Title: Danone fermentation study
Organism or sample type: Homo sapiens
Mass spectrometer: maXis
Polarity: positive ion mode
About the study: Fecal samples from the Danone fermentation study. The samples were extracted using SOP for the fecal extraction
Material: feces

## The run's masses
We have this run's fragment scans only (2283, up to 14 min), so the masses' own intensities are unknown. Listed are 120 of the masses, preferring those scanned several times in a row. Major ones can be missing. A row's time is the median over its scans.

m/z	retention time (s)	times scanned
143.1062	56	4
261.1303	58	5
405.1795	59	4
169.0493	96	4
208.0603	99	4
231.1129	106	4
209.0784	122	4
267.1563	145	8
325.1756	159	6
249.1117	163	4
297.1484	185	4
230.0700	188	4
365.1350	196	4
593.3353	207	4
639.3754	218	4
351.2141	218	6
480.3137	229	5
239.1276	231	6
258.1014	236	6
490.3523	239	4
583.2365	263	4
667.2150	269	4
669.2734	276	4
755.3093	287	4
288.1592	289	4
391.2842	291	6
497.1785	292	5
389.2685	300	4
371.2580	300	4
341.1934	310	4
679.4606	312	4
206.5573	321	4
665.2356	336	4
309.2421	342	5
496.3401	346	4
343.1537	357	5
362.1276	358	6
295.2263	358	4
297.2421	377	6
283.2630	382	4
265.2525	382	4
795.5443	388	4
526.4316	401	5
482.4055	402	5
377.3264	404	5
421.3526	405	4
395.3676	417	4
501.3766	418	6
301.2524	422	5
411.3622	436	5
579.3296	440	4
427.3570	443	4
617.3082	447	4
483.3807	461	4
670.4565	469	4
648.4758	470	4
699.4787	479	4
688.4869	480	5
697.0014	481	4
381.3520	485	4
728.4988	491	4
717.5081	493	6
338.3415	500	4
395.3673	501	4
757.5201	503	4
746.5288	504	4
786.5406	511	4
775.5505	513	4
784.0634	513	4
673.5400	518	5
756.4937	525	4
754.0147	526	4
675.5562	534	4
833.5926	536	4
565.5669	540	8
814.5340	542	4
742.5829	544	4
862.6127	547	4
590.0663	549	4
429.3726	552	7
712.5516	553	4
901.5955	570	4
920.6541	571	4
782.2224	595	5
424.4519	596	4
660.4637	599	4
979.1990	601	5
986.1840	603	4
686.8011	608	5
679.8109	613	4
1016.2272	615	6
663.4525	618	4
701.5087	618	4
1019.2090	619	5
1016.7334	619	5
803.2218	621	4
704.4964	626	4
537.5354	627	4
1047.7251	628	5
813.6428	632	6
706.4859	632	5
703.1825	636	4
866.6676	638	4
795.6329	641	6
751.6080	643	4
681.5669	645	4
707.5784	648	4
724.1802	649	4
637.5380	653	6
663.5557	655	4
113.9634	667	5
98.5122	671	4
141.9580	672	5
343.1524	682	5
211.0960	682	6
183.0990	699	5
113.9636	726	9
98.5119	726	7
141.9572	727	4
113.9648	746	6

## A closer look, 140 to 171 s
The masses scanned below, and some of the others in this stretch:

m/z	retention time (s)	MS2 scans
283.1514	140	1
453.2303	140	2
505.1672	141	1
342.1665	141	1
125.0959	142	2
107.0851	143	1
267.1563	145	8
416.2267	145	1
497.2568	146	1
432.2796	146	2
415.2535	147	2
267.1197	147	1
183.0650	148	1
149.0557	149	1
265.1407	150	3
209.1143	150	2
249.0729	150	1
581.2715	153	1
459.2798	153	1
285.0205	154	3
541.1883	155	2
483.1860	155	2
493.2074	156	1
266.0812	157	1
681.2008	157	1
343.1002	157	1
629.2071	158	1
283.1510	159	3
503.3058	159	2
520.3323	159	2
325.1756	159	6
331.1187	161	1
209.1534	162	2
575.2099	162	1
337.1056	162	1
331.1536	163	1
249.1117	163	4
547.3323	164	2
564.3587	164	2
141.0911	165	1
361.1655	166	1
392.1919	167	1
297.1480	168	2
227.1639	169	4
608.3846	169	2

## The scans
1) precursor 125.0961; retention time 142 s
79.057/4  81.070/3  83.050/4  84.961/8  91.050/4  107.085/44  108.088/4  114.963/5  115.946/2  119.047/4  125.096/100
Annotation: Composition C8H13O+; not identified further. Likely class: Organooxygen compounds. This scan alone may not settle the call.
Assigned peaks: 125.096: precursor; 107.085: C8H11+ (H2O lost); 83.050: C5H7O+ (C3H6 lost); 81.070: C6H9+ (C2H4O lost)

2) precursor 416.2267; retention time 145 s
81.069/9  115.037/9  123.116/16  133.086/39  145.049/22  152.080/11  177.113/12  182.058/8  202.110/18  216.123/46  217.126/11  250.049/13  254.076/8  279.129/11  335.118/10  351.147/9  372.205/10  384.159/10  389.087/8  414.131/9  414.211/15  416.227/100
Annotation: Ion C20H34NO8+, likely [M+H]+ of C20H33NO8; structure open. This scan alone may not settle the call.
Assigned peaks: 416.227: precursor; 216.123: C10H18NO4+; 177.113: C8H17O4+; 145.049: C6H9O4+; 133.086: C6H13O3+; 123.116: C9H15+; 115.037: C5H7O3+; 81.069: C6H9+

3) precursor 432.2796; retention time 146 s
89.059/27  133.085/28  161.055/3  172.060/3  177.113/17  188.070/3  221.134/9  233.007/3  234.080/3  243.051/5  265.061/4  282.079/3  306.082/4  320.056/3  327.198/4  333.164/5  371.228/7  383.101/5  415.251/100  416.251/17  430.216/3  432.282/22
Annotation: [M+NH4]+ of C18H38O10, probably Nonaethylene glycol, OCCOCCOCCOCCOCCOCCOCCOCCOCCO. Likely class: Organooxygen compounds.
Structure candidates for C18H38O10 [M+NH4]+, most likely first: 83% Nonaethylene glycol, OCCOCCOCCOCCOCCOCCOCCOCCOCCO; 17% not listed
Assigned peaks: 432.282: precursor; 415.251: C18H39O10+ (NH3 lost); 371.228: C16H35O9+ (C2H7NO lost); 177.113: C8H17O4+; 133.085: C6H13O3+; 89.059: C4H9O2+

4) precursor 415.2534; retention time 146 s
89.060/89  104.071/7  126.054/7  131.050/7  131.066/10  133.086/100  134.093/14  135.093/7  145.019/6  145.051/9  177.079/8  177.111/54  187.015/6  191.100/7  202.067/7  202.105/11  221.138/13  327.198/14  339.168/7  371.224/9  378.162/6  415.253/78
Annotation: Comes out with scan 3, and together they fit one molecule, C18H38O10, as [M+NH4]+ there and [M+H]+ here. [M+H]+ of C18H38O10, probably Nonaethylene glycol, OCCOCCOCCOCCOCCOCCOCCOCCOCCO.
Structure candidates for C18H38O10 [M+H]+, most likely first: 80% Nonaethylene glycol, OCCOCCOCCOCCOCCOCCOCCOCCOCCO; 20% not listed
Assigned peaks: 415.253: precursor; 371.224: C16H35O9+ (C2H4O lost); 327.198: C14H31O8+ (C4H8O2 lost); 221.138: C10H21O5+; 177.111: C8H17O4+; 133.086: C6H13O3+; 89.060: C4H9O2+

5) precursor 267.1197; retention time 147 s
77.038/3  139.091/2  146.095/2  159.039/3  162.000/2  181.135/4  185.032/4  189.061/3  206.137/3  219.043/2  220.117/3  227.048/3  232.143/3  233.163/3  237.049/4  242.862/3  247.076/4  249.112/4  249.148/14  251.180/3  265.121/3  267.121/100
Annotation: Ion formula probably C14H19O5+. This scan alone may not settle the call.

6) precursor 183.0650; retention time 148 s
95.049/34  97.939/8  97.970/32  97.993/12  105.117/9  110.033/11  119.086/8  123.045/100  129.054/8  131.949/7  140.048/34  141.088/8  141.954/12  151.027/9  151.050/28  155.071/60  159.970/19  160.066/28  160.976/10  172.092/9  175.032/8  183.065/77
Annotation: Tentatively Syringaldehyde, COc1cc(C=O)cc(OC)c1O or a related isomer (C9H10O4, [M+H]+). This scan alone may not settle the call.
Structure candidates for C9H10O4 [M+H]+, most likely first: 31% Syringaldehyde, COc1cc(C=O)cc(OC)c1O; 3% 4,5-dihydroxy-3-methoxy-2-methylbenzaldehyde, COc1c(C)c(C=O)cc(O)c1O; 66% not listed
Assigned peaks: 183.065: precursor; 155.071: C8H11O3+ (CO lost); 129.054: C6H9O3+ (C3H2O lost); 123.045: C7H7O2+ (C2H4O2 lost); 95.049: C6H7O+ (C3H4O3 lost)

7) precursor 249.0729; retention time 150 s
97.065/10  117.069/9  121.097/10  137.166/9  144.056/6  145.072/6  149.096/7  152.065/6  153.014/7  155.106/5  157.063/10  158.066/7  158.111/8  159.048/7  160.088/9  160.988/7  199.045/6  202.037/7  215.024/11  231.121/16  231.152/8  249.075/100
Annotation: Ion formula probably C11H14NaO5+. This scan alone may not settle the call.

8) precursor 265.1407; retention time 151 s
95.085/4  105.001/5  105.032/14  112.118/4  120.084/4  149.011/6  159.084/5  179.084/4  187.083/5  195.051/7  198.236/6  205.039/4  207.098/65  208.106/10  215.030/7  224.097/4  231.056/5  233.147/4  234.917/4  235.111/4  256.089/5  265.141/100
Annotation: Ion formula probably C13H22NaO4+.
Assigned peaks: 265.141: precursor; 207.098: C10H16NaO3+ (C3H6O lost); 95.085: C7H11+

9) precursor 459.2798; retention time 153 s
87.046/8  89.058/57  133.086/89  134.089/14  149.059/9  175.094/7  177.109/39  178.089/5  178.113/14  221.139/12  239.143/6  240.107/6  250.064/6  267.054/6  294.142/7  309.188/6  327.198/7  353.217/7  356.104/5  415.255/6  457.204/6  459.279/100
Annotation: [M+H]+ of C20H42O11, probably decaethylene glycol, OCCOCCOCCOCCOCCOCCOCCOCCOCCOCCO. Likely class: Organooxygen compounds.
Structure candidates for C20H42O11 [M+H]+, most likely first: 82% decaethylene glycol, OCCOCCOCCOCCOCCOCCOCCOCCOCCOCCO; 18% not listed
Assigned peaks: 459.279: precursor; 415.255: C18H39O10+ (C2H4O lost); 353.217: C16H33O8+; 327.198: C14H31O8+; 309.188: C14H29O7+; 239.143: C17H19O+; 221.139: C10H21O5+; 149.059: C9H9O2+; 133.086: C6H13O3+; 89.058: C4H9O2+

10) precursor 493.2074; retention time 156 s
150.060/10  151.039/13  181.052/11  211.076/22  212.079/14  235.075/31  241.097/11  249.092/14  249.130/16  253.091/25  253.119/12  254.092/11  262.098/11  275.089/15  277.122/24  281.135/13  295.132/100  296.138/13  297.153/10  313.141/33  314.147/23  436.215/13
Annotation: Ion formula probably C25H33O10+.
Assigned peaks: 313.141: C19H21O4+; 297.153: C12H25O8+; 295.132: C19H19O3+; 275.089: C15H15O5+; 253.091: C9H17O8+; 249.092: C17H13O2+; 235.075: C16H11O2+; 211.076: C14H11O2+; 151.039: C8H7O3+

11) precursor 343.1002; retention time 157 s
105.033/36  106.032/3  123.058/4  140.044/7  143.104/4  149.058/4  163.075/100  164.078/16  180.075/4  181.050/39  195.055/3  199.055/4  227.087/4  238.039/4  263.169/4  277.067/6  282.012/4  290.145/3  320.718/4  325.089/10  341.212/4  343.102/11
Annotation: Tentatively COc1cc(C(=O)OCC2OC(O)C(O)C(O)C2O)cc(OC)c1O or a related isomer (C15H20O10, [M+H-H2O]+). This scan alone may not settle the call.
Assigned peaks: 343.102: precursor; 325.089: C15H17O8+ (H2O lost); 181.050: C9H9O4+; 163.075: C10H11O2+; 105.033: C7H5O+

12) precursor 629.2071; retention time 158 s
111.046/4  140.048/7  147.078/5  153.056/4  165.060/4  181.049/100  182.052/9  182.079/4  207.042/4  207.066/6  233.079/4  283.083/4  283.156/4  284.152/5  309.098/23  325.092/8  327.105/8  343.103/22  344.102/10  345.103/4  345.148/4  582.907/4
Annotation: Ion formula probably C28H37O16+.
Assigned peaks: 343.103: C15H19O9+; 327.105: C15H19O8+; 325.092: C15H17O8+; 309.098: C15H17O7+; 283.156: C15H23O5+; 283.083: C13H15O7+; 207.066: C11H11O4+; 181.049: C9H9O4+

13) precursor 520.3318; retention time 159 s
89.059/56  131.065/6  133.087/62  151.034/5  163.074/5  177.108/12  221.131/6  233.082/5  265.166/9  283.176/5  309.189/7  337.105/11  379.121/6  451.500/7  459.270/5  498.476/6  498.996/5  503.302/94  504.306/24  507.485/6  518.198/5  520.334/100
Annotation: [M+NH4]+ of C22H46O12, probably undecaethylene glycol, OCCOCCOCCOCCOCCOCCOCCOCCOCCOCCOCCO. Likely class: Organooxygen compounds.
Structure candidates for C22H46O12 [M+NH4]+, most likely first: 80% undecaethylene glycol, OCCOCCOCCOCCOCCOCCOCCOCCOCCOCCOCCO; 20% not listed
Assigned peaks: 520.334: precursor; 503.302: C22H47O12+ (NH3 lost); 283.176: C12H27O7+; 233.082: C13H13O4+; 221.131: C17H17+; 163.074: C10H11O2+; 133.087: C6H13O3+; 89.059: C4H9O2+

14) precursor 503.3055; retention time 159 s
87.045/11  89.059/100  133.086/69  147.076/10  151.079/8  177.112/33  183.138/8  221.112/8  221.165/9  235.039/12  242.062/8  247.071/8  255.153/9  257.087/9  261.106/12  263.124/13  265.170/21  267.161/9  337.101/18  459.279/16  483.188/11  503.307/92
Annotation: Comes out with scan 13, and the two masses fit one molecule, C22H46O12, as [M+NH4]+ there and [M+H]+ here. [M+H]+ of C22H46O12, probably undecaethylene glycol, OCCOCCOCCOCCOCCOCCOCCOCCOCCOCCOCCO.
Structure candidates for C22H46O12 [M+H]+, most likely first: 83% undecaethylene glycol, OCCOCCOCCOCCOCCOCCOCCOCCOCCOCCOCCO; 17% not listed
Assigned peaks: 503.307: precursor; 459.279: C20H43O11+ (C2H4O lost); 267.161: C15H23O4+; 257.087: C8H17O9+; 183.138: C11H19O2+; 177.112: C8H17O4+; 133.086: C6H13O3+; 89.059: C4H9O2+; 87.045: C4H7O2+

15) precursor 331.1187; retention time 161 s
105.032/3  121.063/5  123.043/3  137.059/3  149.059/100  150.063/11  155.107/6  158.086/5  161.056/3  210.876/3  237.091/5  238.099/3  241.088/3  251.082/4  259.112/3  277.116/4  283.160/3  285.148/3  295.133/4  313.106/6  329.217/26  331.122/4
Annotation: Ion formula probably C18H19O6+.
Assigned peaks: 313.106: C18H17O5+ (H2O lost); 237.091: C16H13O2+ (C2H6O4 lost); 149.059: C9H9O2+; 121.063: C8H9O+

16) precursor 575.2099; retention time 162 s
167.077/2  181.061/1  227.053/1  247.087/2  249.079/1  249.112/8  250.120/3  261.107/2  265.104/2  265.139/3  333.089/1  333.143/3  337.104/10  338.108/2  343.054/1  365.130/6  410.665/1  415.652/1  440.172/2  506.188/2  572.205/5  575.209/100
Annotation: Composition C27H36NaO12+; not identified further. This scan alone may not settle the call.

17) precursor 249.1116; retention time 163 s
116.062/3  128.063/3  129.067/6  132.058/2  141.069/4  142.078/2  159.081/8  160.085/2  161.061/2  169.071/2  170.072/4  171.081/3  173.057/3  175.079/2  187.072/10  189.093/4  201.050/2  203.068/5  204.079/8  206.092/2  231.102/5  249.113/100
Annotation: Composition C14H17O4+; not identified further.
Assigned peaks: 249.113: precursor; 231.102: C14H15O3+ (H2O lost); 171.081: C12H11O+ (C2H6O3 lost); 161.061: C10H9O2+ (C4H8O2 lost); 159.081: C11H11O+ (C3H6O3 lost); 141.069: C11H9+

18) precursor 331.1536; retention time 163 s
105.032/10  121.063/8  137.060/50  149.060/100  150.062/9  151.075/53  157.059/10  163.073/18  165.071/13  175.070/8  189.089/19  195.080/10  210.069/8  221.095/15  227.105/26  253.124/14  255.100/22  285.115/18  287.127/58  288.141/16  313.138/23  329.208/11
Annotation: Ion C19H23O5+, likely [M+H]+ of C19H22O5; structure open.
Assigned peaks: 287.127: C17H19O4+ (C2H4O lost); 255.100: C16H15O3+ (C3H8O2 lost); 253.124: C17H17O2+ (C2H6O3 lost); 227.105: C15H15O2+; 221.095: C16H13O+; 195.080: C14H11O+; 189.089: C12H13O2+; 165.071: C13H9+; 151.075: C9H11O2+; 149.060: C9H9O2+; 137.060: C8H9O2+; 105.032: C7H5O+

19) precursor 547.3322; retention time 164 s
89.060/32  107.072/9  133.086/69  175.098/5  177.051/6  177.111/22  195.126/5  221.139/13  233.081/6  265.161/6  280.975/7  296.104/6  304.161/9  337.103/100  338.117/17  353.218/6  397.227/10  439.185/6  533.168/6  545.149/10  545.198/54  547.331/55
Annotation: Composition C24H51O13+; not identified further.

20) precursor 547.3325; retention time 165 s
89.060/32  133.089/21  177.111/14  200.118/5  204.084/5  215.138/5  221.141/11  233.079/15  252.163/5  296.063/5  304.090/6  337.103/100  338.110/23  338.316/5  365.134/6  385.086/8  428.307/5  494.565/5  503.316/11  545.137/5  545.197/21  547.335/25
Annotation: Composition C24H51O13+; not identified further. This scan alone may not settle the call. Some main peaks are unassigned, so the spectrum may be mixed.

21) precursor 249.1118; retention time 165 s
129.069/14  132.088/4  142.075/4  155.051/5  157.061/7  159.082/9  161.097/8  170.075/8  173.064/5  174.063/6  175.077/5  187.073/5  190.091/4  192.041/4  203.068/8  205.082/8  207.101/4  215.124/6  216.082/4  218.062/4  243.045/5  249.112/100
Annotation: Composition C14H17O4+; not identified further.

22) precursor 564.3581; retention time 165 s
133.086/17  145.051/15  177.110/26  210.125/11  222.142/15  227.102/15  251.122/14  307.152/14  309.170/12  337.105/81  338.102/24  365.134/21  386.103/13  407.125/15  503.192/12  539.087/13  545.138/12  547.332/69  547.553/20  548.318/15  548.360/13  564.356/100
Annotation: Composition C24H54NO13+; not identified further. This scan alone may not settle the call.

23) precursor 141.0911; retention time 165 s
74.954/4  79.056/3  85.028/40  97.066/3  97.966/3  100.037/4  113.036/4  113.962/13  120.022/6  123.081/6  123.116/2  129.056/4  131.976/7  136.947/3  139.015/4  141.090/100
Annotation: Ion C8H13O2+, likely [M+H]+ of C8H12O2; structure open.
Structure candidates for C8H12O2 [M+H]+, most likely first: 9% 4-(2-methylpropoxy)but-3-yn-2-one, CC(=O)C#COCC(C)C; 5% Hepialone, CCC1CC(=O)C=C(C)O1; 3% 2,2,5-trimethyl-3H-pyran-4-one, CC1=COC(C)(C)CC1=O; 83% not listed
Assigned peaks: 141.090: precursor; 123.081: C8H11O+ (H2O lost); 97.066: C6H9O+ (C2H4O lost); 85.028: C4H5O2+ (C4H8 lost)

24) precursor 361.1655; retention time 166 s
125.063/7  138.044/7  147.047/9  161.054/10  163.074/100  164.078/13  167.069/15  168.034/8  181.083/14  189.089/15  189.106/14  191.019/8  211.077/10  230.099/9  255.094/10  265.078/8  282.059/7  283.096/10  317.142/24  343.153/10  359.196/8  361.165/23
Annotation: Composition C20H25O6+; not identified further. This scan alone may not settle the call.
Assigned peaks: 361.165: precursor; 343.153: C20H23O5+ (H2O lost); 283.096: C17H15O4+; 211.077: C14H11O2+; 189.089: C12H13O2+; 167.069: C9H11O3+; 163.074: C10H11O2+

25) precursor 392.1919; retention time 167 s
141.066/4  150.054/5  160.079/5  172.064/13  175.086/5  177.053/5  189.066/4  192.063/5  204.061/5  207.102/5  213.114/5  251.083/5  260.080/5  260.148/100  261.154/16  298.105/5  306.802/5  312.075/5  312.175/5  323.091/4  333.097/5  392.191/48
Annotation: Ion C18H26N5O5+, likely [M+H]+ of C18H25N5O5; structure open. This scan alone may not settle the call.
Structure candidates for C18H25N5O5 [M+H]+, most likely first: 17% CCCCCC(O)c1cnc2c3ncn(C4OC(CO)C(O)C4O)c3ncn12 (in silico); 10% CCCCCC(O)C#Cc1nc(N)c2ncn(C3OC(CO)C(O)C3O)c2n1; 73% not listed
Assigned peaks: 392.191: precursor; 260.080: C16H10N3O+; 251.083: C15H11N2O2+; 207.102: C12H15O3+; 204.061: C6H10N3O5+; 192.063: C5H10N3O5+; 189.066: C10H9N2O2+; 175.086: C10H11N2O+; 141.066: C6H9N2O2+

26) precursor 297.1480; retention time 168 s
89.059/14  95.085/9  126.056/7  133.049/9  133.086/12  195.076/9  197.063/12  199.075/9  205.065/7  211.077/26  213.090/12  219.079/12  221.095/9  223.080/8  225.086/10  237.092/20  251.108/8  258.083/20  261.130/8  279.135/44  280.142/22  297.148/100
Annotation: Composition C19H21O3+; not identified further.

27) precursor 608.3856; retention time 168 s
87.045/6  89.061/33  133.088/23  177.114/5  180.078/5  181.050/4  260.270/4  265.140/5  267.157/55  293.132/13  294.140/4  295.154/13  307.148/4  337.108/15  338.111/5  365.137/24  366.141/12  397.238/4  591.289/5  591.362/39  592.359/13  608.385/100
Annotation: Ion formula probably C26H58NO14+.
Assigned peaks: 608.385: precursor; 591.362: C26H55O14+ (NH3 lost); 295.154: C16H23O5+; 267.157: C15H23O4+; 181.050: C9H9O4+; 177.114: C8H17O4+; 89.061: C4H9O2+; 87.045: C4H7O2+

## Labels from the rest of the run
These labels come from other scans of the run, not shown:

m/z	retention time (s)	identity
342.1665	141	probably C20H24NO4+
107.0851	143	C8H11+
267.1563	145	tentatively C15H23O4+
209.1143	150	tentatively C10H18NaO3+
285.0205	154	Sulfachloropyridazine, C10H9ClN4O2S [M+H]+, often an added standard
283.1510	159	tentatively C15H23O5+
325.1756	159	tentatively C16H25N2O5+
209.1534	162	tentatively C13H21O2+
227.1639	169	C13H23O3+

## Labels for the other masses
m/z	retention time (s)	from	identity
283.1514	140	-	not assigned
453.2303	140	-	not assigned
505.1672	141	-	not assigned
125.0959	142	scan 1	probably C8H13O+
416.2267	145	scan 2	probably C20H33NO8 [M+H]+
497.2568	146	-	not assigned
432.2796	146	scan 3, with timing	probably [M+NH4]+ of the molecule that gives 415.2535 (likely Nonaethylene glycol), usually a lab contaminant
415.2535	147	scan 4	likely Nonaethylene glycol, C18H38O10 [M+H]+, usually a lab contaminant
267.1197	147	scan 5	tentatively C14H19O5+
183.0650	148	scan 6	tentatively Syringaldehyde or an isomer, C9H10O4 [M+H]+
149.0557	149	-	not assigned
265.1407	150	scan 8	tentatively C13H22NaO4+
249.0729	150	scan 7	tentatively C11H14NaO5+
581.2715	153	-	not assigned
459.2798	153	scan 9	likely decaethylene glycol, C20H42O11 [M+H]+, usually a lab contaminant
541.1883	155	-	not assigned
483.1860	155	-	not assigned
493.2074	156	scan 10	tentatively C25H33O10+
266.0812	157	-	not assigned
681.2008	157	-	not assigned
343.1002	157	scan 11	tentatively COc1cc(C(=O)OCC2OC(O)C(O)C(O)C2O)cc(OC)c1O or an isomer, C15H20O10 [M+H-H2O]+
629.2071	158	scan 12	tentatively C28H37O16+
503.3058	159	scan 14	likely undecaethylene glycol, C22H46O12 [M+H]+, usually a lab contaminant
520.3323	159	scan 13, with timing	probably [M+NH4]+ of the molecule that gives 503.3058 (likely undecaethylene glycol), usually a lab contaminant
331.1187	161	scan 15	tentatively C18H19O6+
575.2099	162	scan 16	probably C27H36NaO12+
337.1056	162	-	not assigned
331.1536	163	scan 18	probably C19H22O5 [M+H]+
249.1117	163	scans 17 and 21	C14H17O4+
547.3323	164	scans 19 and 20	probably C24H51O13+, in a PEG-type series, so probably a contaminant
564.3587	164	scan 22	probably C24H54NO13+
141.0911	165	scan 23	probably C8H12O2 [M+H]+
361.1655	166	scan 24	probably C20H25O6+
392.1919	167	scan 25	probably C18H25N5O5 [M+H]+
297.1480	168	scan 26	probably C19H21O3+
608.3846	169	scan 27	tentatively C26H58NO14+

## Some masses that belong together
- At 147 s, 2 masses probably come from one molecule, likely Nonaethylene glycol (C18H38O10), usually a lab contaminant: 415.2535 [M+H]+ and 432.2796 [M+NH4]+.
- At 159 s, 2 masses probably come from one molecule, likely undecaethylene glycol (C22H46O12), usually a lab contaminant: 503.3058 [M+H]+ and 520.3323 [M+NH4]+.